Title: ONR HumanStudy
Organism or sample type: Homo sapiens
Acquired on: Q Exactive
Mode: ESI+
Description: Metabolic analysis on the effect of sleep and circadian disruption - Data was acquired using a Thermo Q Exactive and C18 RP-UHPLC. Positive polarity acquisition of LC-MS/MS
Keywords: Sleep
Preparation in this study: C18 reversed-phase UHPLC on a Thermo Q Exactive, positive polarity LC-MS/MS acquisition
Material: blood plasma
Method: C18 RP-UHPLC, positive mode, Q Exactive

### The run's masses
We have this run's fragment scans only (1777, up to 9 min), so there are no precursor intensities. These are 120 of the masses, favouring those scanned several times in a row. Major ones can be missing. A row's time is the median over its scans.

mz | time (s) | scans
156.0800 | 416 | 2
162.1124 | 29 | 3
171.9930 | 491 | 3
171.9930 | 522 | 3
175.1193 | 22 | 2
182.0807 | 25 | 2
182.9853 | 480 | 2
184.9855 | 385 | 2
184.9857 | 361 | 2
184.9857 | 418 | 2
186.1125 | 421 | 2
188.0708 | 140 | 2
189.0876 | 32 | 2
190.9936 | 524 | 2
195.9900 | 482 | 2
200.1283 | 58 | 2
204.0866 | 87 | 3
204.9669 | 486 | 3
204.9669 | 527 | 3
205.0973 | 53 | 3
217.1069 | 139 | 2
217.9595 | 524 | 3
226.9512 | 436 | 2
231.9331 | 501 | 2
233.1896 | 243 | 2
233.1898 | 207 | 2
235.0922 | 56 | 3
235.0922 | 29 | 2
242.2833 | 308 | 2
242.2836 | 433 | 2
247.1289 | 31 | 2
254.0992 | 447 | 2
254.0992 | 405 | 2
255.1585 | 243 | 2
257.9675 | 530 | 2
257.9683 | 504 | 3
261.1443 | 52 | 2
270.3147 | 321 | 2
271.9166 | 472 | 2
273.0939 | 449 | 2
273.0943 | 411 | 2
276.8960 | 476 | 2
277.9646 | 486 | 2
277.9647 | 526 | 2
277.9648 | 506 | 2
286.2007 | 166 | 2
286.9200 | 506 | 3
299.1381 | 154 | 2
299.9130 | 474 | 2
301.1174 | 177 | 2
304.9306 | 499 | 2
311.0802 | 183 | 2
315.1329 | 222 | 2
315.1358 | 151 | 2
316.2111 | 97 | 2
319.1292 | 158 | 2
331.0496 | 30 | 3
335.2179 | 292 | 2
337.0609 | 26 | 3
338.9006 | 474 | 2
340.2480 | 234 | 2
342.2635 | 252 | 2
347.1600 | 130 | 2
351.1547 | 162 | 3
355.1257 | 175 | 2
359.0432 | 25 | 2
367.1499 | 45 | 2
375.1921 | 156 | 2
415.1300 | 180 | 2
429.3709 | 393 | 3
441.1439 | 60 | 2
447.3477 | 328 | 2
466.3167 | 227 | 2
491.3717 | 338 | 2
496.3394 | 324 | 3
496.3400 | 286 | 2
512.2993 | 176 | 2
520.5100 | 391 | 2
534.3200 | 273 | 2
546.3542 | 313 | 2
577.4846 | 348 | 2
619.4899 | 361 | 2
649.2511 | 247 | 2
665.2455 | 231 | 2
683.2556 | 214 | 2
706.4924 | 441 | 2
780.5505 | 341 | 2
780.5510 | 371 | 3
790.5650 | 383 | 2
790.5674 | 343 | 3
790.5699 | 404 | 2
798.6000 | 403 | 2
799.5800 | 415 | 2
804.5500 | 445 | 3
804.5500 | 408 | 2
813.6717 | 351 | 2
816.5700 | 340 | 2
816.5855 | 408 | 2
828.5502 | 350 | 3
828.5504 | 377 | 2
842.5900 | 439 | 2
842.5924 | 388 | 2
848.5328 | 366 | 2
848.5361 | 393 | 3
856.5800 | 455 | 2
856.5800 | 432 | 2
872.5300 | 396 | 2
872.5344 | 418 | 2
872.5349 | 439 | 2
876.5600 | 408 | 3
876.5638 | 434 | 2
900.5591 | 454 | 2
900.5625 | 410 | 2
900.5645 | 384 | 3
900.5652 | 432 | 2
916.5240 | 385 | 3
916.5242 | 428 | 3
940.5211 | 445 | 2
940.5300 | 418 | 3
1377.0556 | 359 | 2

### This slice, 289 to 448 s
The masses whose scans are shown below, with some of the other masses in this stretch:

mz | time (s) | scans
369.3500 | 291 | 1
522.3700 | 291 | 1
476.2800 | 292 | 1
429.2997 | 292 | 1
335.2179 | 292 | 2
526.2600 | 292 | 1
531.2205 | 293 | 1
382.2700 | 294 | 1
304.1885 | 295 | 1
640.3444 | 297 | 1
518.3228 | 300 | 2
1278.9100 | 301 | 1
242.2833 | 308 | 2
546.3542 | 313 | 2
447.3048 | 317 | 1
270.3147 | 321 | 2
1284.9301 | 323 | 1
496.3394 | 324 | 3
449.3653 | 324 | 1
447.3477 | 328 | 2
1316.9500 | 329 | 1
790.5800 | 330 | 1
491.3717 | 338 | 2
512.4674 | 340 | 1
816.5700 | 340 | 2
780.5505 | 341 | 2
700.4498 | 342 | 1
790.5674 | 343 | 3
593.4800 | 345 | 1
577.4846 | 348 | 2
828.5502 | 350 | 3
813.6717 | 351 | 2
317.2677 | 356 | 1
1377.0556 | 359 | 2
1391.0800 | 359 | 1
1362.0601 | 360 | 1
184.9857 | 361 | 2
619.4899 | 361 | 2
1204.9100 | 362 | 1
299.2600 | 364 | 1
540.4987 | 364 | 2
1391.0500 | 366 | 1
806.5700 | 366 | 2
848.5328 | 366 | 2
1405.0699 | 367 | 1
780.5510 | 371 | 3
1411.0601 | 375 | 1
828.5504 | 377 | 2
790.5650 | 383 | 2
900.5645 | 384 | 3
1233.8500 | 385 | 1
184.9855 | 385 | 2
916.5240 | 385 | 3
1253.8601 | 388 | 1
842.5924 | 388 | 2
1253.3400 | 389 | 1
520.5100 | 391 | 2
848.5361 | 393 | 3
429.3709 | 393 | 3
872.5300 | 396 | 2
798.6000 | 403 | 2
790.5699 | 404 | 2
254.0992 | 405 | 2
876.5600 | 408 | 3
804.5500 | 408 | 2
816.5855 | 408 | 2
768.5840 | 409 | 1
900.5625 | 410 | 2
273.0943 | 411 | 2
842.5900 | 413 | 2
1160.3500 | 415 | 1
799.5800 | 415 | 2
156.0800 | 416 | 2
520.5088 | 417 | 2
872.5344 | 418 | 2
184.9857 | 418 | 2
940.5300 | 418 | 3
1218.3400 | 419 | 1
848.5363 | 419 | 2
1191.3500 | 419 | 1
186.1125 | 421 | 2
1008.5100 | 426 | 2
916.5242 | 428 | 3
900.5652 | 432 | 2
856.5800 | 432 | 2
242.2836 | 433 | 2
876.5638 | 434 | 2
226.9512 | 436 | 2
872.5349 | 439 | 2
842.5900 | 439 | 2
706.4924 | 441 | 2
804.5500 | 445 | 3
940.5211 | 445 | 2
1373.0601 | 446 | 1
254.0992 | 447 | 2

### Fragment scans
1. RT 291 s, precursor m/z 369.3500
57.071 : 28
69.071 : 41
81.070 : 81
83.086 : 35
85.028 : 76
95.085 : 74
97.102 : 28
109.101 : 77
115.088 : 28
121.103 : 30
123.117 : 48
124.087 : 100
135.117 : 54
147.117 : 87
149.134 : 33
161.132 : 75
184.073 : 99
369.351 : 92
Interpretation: Small ions: 161.132 C12H17+, 147.117 C11H15+, 135.117 C10H15+, 123.117 C9H15+, 109.101 C8H13+, 97.102 C7H13+, 95.085 C7H11+, 85.028 C4H5O2+, 83.086 C6H11+, 81.070 C6H9+, 69.071 C5H9+, 57.071 C4H9+.

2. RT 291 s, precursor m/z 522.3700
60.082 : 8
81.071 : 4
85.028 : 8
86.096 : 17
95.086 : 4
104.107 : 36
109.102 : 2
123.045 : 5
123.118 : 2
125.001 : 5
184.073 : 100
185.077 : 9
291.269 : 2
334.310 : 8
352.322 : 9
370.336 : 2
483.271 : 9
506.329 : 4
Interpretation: Small ions: 104.107 C5H14NO+, 86.096 C5H12N+, 85.028 C4H5O2+, 60.082 C3H10N+.

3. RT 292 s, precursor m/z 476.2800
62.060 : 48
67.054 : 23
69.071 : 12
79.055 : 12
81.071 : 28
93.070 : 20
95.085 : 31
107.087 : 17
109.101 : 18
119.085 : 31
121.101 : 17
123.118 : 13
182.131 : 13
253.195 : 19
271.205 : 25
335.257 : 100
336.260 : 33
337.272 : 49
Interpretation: Ion formula probably C23H43NO7P+. Estimated probability 0.85. Class: Glycerophospholipids. A better scan would help confirm this.
Annotated peaks:
  337.272 C21H37O3+ loss of C2H6NO4P
  335.257 C21H35O3+ loss of C2H8NO4P
  253.195 C19H25+
  121.101 C9H13+
  119.085 C9H11+
  109.101 C8H13+
  95.085 C7H11+
  93.070 C7H9+
  81.071 C6H9+
  79.055 C6H7+
  69.071 C5H9+
  67.054 C5H7+
  62.060 C2H8NO+

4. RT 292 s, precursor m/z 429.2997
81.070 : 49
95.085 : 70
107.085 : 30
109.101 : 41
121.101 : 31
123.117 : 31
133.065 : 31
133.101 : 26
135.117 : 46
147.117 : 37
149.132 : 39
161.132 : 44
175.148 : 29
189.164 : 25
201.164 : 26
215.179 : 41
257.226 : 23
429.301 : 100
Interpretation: The ion is C27H41O4+. Estimated probability 0.98.
Annotated peaks:
  429.301 C27H41O4+ (precursor)
  257.226 C19H29+ loss of C8H12O4
  215.179 C16H23+
  201.164 C15H21+
  189.164 C14H21+
  175.148 C13H19+
  161.132 C12H17+
  149.132 C11H17+
  147.117 C11H15+
  135.117 C10H15+
  133.101 C10H13+
  133.065 C9H9O+
  123.117 C9H15+
  121.101 C9H13+
  109.101 C8H13+
  107.085 C8H11+
  95.085 C7H11+
  81.070 C6H9+

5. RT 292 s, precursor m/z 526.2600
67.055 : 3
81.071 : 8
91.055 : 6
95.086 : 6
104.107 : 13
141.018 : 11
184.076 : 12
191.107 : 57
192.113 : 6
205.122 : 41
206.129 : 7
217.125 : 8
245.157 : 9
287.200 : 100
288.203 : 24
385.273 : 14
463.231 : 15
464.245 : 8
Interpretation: Ion C26H40NO10+, likely [M+NH4]+ of C26H36O10; structure open. Estimated probability 0.88.
Annotated peaks:
  463.231 C25H35O8+ loss of CH5NO2
  385.273 C25H37O3+ loss of CH3NO7
  287.200 C19H27O2+
  205.122 C13H17O2+
  191.107 C12H15O2+
  184.076 C12H10NO+
  141.018 C6H5O4+
  95.086 C7H11+
  91.055 C7H7+
  81.071 C6H9+

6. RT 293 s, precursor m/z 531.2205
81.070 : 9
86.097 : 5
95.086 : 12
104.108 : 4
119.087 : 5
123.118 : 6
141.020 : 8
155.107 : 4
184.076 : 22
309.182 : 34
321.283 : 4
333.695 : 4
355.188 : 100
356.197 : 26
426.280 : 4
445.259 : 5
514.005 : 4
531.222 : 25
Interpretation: Ion formula probably C26H36NaO10+. This ion alone may not settle the call. Estimated probability 0.84.
Annotated peaks:
  531.222 C26H36NaO10+ (precursor)
  355.188 C20H28NaO4+ loss of C6H8O6
  309.182 C19H26NaO2+
  95.086 C7H11+
  81.070 C6H9+

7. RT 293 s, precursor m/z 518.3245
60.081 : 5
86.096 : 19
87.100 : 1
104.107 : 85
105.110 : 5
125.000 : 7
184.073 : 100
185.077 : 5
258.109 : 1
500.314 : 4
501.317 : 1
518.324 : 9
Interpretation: LPC 18:3, C26H48NO7P, [M+H]+; lysophosphatidylcholine by its class-specific fragments. Double-bond position and branching are not determined.
Annotated peaks:
  518.324 C26H49NO7P+ (precursor)
  184.073 C5H15NO4P+
  125.000 C2H6O4P+
  104.107 C5H14NO+
  86.096 C5H12N+
  60.081 C3H10N+

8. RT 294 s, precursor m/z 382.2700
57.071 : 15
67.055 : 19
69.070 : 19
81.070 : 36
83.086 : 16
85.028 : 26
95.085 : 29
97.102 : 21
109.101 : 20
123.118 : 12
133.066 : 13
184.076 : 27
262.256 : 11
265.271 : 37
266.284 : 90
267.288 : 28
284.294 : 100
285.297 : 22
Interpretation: Tentatively the lipid SPBP 18:0;O2 (C18H40NO5P, [M+H]+). Estimated probability 0.64.
Annotated peaks:
  284.294 C18H38NO+ loss of H3PO4
  109.101 C8H13+
  97.102 C7H13+
  95.085 C7H11+
  85.028 C4H5O2+
  83.086 C6H11+
  81.070 C6H9+
  69.070 C5H9+
  67.055 C5H7+
  57.071 C4H9+

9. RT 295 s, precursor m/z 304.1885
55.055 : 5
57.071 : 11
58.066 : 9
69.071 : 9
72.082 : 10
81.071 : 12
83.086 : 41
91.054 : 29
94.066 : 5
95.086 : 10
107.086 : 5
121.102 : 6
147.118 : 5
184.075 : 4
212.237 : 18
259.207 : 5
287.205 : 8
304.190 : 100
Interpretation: Ion formula probably C18H26NO3+. A better scan would help confirm this. Estimated probability 0.68.
Annotated peaks:
  304.190 C18H26NO3+ (precursor)
  121.102 C9H13+ loss of C9H13NO3
  107.086 C8H11+ loss of C10H15NO3
  95.086 C7H11+
  94.066 C6H8N+
  91.054 C7H7+
  83.086 C6H11+
  81.071 C6H9+
  72.082 C4H10N+
  69.071 C5H9+
  58.066 C3H8N+
  57.071 C4H9+
  55.055 C4H7+

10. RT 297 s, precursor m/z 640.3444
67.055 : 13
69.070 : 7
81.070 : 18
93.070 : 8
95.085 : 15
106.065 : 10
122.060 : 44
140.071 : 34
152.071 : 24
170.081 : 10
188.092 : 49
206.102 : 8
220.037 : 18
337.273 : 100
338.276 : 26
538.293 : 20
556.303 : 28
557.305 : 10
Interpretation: Ion C29H55NO12P+, likely [M+H]+ of C29H54NO12P; structure open. Estimated probability 0.91.
Annotated peaks:
  556.303 C28H47NO8P+
  538.293 C28H45NO7P+
  337.273 C21H37O3+
  220.037 C7H11NO5P+
  206.102 C8H16NO5+
  188.092 C8H14NO4+
  170.081 C8H12NO3+
  152.071 C8H10NO2+
  140.071 C7H10NO2+
  122.060 C7H8NO+
  106.065 C7H8N+
  95.085 C7H11+
  93.070 C7H9+
  81.070 C6H9+
  69.070 C5H9+
  67.055 C5H7+
Structure candidates for C29H54NO12P [M+H]+, most likely first:
  0.39 CCCCCC=CCC=CCCCCCCCC(=O)OCC(O)COP(=O)(O)OCCNCC1(O)OCC(O)C(O)C1O
  0.27 CCCCCC=CCC=CCCCCCCCC(=O)OC(CO)COP(=O)(O)OCCNCC1(O)OCC(O)C(O)C1O
  0.06 Hexosyl LPE 18:2, CCCCCC=CCC=CCCCCCCCC(=O)OC(CO)COP(=O)(O)OCCNC1OC(CO)C(O)C(O)C1O
  0.28 something else

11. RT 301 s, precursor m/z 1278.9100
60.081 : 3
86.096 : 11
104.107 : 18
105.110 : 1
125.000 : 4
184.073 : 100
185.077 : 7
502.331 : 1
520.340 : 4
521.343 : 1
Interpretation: Small ions: 104.107 C5H14NO+, 86.096 C5H12N+.

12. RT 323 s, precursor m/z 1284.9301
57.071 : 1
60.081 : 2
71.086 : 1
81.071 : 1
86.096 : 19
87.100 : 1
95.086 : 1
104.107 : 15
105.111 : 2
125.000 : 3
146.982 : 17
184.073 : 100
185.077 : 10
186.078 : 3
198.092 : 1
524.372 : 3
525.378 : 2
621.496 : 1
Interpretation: Small ions: 104.107 C5H14NO+, 86.096 C5H12N+.

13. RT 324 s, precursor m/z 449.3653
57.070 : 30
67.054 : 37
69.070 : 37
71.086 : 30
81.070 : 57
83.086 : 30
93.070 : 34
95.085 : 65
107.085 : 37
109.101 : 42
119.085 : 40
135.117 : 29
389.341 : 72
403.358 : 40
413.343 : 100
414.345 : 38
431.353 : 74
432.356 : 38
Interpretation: The ion is C28H49O4+. Estimated probability 1.00.
Annotated peaks:
  431.353 C28H47O3+ loss of H2O
  413.343 C28H45O2+ loss of 2 H2O
  403.358 C27H47O2+ loss of CH2O2
  389.341 C26H45O2+ loss of C2H4O2
  135.117 C10H15+
  119.085 C9H11+
  109.101 C8H13+
  107.085 C8H11+
  95.085 C7H11+
  93.070 C7H9+
  83.086 C6H11+
  81.070 C6H9+
  71.086 C5H11+
  69.070 C5H9+
  67.054 C5H7+
  57.070 C4H9+

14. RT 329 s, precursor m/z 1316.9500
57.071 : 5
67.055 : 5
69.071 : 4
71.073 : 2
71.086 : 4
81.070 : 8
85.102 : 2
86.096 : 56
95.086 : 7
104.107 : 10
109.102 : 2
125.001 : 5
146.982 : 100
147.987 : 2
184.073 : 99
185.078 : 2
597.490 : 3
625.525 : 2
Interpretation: Small ions: 104.107 C5H14NO+, 95.086 C7H11+, 86.096 C5H12N+, 81.070 C6H9+, 67.055 C5H7+, 57.071 C4H9+.

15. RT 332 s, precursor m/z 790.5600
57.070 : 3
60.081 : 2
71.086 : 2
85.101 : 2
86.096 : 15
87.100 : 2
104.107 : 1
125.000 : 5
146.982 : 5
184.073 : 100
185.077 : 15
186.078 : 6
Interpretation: Ion C42H81NO10P+, likely [M+H]+ of C42H80NO10P; structure open. Estimated probability 0.93. Class: Glycerophospholipids.
Annotated peaks:
  184.073 C5H15NO4P+
  125.000 C2H6O4P+
  86.096 C5H12N+

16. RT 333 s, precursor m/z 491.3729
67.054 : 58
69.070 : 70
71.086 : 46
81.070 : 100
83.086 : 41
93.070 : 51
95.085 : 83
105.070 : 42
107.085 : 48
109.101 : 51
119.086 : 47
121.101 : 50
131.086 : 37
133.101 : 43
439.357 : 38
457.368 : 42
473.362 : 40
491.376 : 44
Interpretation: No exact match. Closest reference: Panaxatriol, CC1(C)CCCC(C)(C2CCC3(C)C2C(O)CC2C4(C)CCC(O)C(C)(C)C4C(O)CC23C)O1 ([M+H-H2O]+ 459.3833), shifted by +31.9898 (+O2). That gives C30H51O5+. Reads as two more oxygens. The scaffold is a hypothesis.
Annotated peaks:
  491.376 C30H51O5+ (precursor)
  473.362 C30H49O4+ loss of H2O
  133.101 C10H13+
  131.086 C10H11+
  121.101 C9H13+
  119.086 C9H11+
  109.101 C8H13+
  107.085 C8H11+
  105.070 C8H9+
  95.085 C7H11+
  93.070 C7H9+
  83.086 C6H11+
  81.070 C6H9+
  69.070 C5H9+
  67.054 C5H7+

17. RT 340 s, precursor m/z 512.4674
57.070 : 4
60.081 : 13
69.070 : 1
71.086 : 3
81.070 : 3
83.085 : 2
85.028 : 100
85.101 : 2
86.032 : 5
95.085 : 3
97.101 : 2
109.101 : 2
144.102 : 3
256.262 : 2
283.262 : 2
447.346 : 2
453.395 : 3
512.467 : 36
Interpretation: [M+H]+ of CAR 24:0, C31H61NO4 (rule-based lipid annotation).
Annotated peaks:
  512.467 C31H62NO4+ (precursor)
  85.028 C4H5O2+
  60.081 C3H10N+
  57.070 C4H9+

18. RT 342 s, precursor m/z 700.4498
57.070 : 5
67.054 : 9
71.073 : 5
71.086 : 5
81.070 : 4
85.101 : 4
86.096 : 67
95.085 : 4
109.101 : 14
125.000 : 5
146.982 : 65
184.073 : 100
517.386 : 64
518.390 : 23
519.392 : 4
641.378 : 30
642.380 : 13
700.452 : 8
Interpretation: The ion is C35H68NNaO9P+. Estimated probability 0.94. Class: Glycerophospholipids.
Annotated peaks:
  700.452 C35H68NNaO9P+ (precursor)
  641.378 C32H59NaO9P+ loss of C3H9N
  146.982 C2H5NaO4P+
  109.101 C8H13+
  95.085 C7H11+
  86.096 C5H12N+
  71.086 C5H11+
  67.054 C5H7+
  57.070 C4H9+

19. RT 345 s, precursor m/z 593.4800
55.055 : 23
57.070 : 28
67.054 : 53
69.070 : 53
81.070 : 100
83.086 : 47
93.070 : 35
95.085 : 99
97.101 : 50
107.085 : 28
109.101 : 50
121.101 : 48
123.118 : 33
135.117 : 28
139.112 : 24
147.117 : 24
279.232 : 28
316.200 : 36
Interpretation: The ion is C36H65O6+. Estimated probability 0.99.
Annotated peaks:
  279.232 C18H31O2+
  147.117 C11H15+
  139.112 C9H15O+
  135.117 C10H15+
  121.101 C9H13+
  109.101 C8H13+
  107.085 C8H11+
  97.101 C7H13+
  95.085 C7H11+
  93.070 C7H9+
  83.086 C6H11+
  81.070 C6H9+
  69.070 C5H9+
  67.054 C5H7+
  57.070 C4H9+
  55.055 C4H7+

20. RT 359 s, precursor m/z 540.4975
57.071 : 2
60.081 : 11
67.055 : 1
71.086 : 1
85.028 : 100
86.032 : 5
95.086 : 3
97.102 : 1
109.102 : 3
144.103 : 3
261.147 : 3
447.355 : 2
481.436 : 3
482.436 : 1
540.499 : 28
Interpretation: The ion is C33H66NO4+. Estimated probability 1.00. Class: Fatty Acyls.
Annotated peaks:
  540.499 C33H66NO4+ (precursor)
  85.028 C4H5O2+
  60.081 C3H10N+

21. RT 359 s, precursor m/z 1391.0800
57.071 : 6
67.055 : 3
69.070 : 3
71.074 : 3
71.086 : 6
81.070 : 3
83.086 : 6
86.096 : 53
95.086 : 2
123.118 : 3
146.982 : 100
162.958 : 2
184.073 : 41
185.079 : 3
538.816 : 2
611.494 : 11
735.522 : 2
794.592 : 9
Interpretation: Small ions: 86.096 C5H12N+, 83.086 C6H11+, 71.086 C5H11+, 57.071 C4H9+.

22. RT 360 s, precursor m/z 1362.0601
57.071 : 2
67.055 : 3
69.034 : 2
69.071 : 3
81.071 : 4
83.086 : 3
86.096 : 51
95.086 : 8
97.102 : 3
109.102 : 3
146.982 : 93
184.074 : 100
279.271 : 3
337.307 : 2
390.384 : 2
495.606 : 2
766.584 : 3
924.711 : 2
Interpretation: Small ions: 95.086 C7H11+, 86.096 C5H12N+.

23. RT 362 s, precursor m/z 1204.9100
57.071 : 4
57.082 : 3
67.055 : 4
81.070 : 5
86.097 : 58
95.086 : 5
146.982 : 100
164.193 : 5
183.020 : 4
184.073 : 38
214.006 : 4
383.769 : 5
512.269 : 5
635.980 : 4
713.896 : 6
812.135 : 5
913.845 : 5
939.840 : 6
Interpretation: Small ions: 95.086 C7H11+, 86.097 C5H12N+, 81.070 C6H9+.

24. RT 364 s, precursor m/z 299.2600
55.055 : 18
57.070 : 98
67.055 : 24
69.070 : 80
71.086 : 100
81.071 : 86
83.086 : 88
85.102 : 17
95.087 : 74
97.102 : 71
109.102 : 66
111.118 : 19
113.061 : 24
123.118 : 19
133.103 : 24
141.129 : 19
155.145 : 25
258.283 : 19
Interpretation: Ion C18H35O3+, likely [M+H]+ of C18H34O3; structure open. Estimated probability 0.82. Class: Fatty Acyls.
Annotated peaks:
  123.118 C9H15+ loss of C9H20O3
  113.061 C6H9O2+ loss of C12H26O
  111.118 C8H15+ loss of C10H20O3
  85.102 C6H13+
  83.086 C6H11+
  81.071 C6H9+
  71.086 C5H11+
  69.070 C5H9+
  67.055 C5H7+
  57.070 C4H9+
  55.055 C4H7+
Structure candidates for C18H34O3 [M+H]+, most likely first:
  0.46 9-Oxooctadecanoic acid, CCCCCCCCCC(=O)CCCCCCCC(=O)O
  0.05 10-Oxooctadecanoic acid, CCCCCCCCC(=O)CCCCCCCCC(=O)O
  0.04 FA 18:1+1O, CCCCCCCCC1OC1CCCCCCCC(=O)O
  0.45 something else

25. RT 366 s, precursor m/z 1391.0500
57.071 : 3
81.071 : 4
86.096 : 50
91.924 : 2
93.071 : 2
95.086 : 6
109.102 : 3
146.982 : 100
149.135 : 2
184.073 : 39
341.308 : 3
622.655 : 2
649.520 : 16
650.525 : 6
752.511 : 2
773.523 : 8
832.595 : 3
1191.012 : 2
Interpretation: Small ions: 95.086 C7H11+, 86.096 C5H12N+.

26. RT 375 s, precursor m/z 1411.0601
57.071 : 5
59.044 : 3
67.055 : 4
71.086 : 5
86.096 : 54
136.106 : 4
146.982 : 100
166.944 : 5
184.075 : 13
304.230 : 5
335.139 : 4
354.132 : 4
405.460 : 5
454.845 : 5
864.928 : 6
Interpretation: Small ions: 86.096 C5H12N+, 71.086 C5H11+.

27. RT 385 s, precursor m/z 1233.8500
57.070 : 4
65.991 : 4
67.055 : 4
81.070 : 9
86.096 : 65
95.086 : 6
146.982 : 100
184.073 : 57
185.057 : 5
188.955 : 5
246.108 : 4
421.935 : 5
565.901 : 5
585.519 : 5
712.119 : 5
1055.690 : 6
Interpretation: Small ions: 95.086 C7H11+, 86.096 C5H12N+, 81.070 C6H9+.

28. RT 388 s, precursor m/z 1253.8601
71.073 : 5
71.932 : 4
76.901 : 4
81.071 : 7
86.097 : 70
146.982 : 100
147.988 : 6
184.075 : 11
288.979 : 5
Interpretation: Ion formula probably C68H121N2O18+. Some main peaks are unassigned, so the spectrum may be mixed.

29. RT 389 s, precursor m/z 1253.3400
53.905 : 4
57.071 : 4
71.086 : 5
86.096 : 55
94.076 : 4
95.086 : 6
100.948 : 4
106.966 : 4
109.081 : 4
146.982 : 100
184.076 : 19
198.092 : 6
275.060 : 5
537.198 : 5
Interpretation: Small ions: 95.086 C7H11+, 86.096 C5H12N+.

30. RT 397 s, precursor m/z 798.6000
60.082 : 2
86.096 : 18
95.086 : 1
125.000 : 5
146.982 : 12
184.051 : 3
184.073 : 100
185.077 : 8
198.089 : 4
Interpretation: Ion formula probably C45H85NO8P+.
Annotated peaks:
  198.089 C6H17NO4P+
  184.073 C5H15NO4P+
  125.000 C2H6O4P+
  86.096 C5H12N+

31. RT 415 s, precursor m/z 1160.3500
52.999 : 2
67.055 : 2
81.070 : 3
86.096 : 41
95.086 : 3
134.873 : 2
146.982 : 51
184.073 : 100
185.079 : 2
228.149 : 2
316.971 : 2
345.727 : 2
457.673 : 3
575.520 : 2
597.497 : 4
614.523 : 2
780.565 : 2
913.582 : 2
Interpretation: Likely siloxane background ion. A better scan would help confirm this. Estimated probability 0.92.

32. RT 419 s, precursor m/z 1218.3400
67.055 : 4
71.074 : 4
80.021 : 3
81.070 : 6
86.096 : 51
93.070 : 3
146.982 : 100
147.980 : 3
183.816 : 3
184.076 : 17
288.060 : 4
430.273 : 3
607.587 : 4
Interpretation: Small ions: 86.096 C5H12N+, 81.070 C6H9+.

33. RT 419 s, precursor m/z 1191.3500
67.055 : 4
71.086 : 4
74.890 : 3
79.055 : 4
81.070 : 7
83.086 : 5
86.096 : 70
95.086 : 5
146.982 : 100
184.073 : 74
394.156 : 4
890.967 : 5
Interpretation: Small ions: 95.086 C7H11+, 86.096 C5H12N+, 83.086 C6H11+, 81.070 C6H9+.

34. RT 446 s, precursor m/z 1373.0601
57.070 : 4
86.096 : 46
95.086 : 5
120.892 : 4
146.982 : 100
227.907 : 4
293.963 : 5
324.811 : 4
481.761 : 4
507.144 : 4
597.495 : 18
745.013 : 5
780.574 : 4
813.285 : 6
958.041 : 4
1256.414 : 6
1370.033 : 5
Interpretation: Small ions: 95.086 C7H11+, 86.096 C5H12N+.

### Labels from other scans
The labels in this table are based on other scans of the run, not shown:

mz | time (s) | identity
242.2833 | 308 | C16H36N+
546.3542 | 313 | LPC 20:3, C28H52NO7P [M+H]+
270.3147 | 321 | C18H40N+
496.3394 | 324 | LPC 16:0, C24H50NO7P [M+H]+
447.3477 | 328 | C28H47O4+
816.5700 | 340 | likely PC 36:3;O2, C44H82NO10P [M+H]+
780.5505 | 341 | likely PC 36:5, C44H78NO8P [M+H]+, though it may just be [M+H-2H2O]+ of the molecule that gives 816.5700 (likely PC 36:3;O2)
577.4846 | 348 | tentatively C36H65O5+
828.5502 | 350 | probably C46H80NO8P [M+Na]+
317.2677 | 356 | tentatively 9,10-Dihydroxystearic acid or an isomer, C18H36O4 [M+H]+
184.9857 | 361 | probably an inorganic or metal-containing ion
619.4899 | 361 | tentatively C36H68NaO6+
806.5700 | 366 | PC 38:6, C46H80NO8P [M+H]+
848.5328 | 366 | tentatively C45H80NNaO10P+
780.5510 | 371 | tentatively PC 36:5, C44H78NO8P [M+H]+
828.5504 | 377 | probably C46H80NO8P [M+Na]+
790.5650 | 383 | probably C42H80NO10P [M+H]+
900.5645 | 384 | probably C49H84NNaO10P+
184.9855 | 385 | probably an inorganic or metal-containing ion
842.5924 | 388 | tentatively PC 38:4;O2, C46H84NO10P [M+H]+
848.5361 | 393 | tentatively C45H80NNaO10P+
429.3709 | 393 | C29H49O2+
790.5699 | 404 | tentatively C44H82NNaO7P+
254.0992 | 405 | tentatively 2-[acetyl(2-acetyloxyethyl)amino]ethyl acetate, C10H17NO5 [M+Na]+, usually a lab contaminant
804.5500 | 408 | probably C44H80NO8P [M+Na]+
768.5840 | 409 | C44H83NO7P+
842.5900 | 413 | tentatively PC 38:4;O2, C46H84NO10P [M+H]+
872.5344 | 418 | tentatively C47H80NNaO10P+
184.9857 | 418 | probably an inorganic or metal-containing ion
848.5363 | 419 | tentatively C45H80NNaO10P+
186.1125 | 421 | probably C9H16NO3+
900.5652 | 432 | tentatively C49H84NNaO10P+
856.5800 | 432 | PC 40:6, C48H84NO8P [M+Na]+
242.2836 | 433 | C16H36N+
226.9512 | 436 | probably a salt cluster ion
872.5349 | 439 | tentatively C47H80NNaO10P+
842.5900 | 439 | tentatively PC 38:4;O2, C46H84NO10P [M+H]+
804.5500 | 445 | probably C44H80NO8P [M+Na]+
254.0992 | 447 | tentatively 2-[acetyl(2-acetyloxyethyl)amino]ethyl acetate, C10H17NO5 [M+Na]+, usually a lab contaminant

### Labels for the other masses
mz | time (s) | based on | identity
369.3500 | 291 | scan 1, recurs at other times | unassigned (perhaps background, or a peak's tail)
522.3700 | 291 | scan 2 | unassigned
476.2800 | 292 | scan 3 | tentatively C23H43NO7P+
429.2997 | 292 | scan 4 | C27H41O4+
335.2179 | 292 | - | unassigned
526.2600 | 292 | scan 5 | probably C26H36O10 [M+NH4]+
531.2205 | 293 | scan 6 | tentatively C26H36NaO10+
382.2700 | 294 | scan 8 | tentatively SPBP 18:0;O2, C18H40NO5P [M+H]+
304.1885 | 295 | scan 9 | tentatively C18H26NO3+
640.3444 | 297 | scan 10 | probably C29H54NO12P [M+H]+
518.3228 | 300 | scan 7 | LPC 18:3, C26H48NO7P [M+H]+
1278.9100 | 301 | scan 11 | unassigned
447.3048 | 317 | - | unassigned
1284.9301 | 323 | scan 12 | unassigned
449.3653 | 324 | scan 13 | C28H49O4+
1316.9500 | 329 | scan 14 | unassigned
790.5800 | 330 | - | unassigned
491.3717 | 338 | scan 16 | C30H51O5+
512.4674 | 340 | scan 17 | CAR 24:0, C31H61NO4 [M+H]+
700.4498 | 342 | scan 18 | C35H68NNaO9P+
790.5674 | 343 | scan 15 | probably C42H80NO10P [M+H]+
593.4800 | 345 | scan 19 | C36H65O6+
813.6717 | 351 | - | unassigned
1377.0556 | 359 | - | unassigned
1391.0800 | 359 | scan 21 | unassigned
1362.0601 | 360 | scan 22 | unassigned
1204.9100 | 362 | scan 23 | unassigned
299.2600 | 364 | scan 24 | probably C18H34O3 [M+H]+
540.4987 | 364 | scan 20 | C33H66NO4+
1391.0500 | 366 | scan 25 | unassigned
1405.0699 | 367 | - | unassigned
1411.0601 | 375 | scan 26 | unassigned
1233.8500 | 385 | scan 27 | unassigned
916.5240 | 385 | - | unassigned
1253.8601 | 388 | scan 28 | tentatively C68H121N2O18+ (the spectrum may be mixed)
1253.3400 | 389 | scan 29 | unassigned
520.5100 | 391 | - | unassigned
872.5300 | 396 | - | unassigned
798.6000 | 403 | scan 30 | tentatively C45H85NO8P+
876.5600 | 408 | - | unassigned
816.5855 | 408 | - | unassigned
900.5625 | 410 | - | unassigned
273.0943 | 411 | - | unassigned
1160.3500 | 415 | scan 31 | probably a siloxane background ion
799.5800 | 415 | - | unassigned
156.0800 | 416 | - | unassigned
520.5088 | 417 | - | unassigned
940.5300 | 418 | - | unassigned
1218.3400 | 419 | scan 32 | unassigned
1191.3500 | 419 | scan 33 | unassigned
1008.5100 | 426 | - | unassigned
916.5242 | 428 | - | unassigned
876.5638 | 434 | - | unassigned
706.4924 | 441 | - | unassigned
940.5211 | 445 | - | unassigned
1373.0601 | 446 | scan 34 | unassigned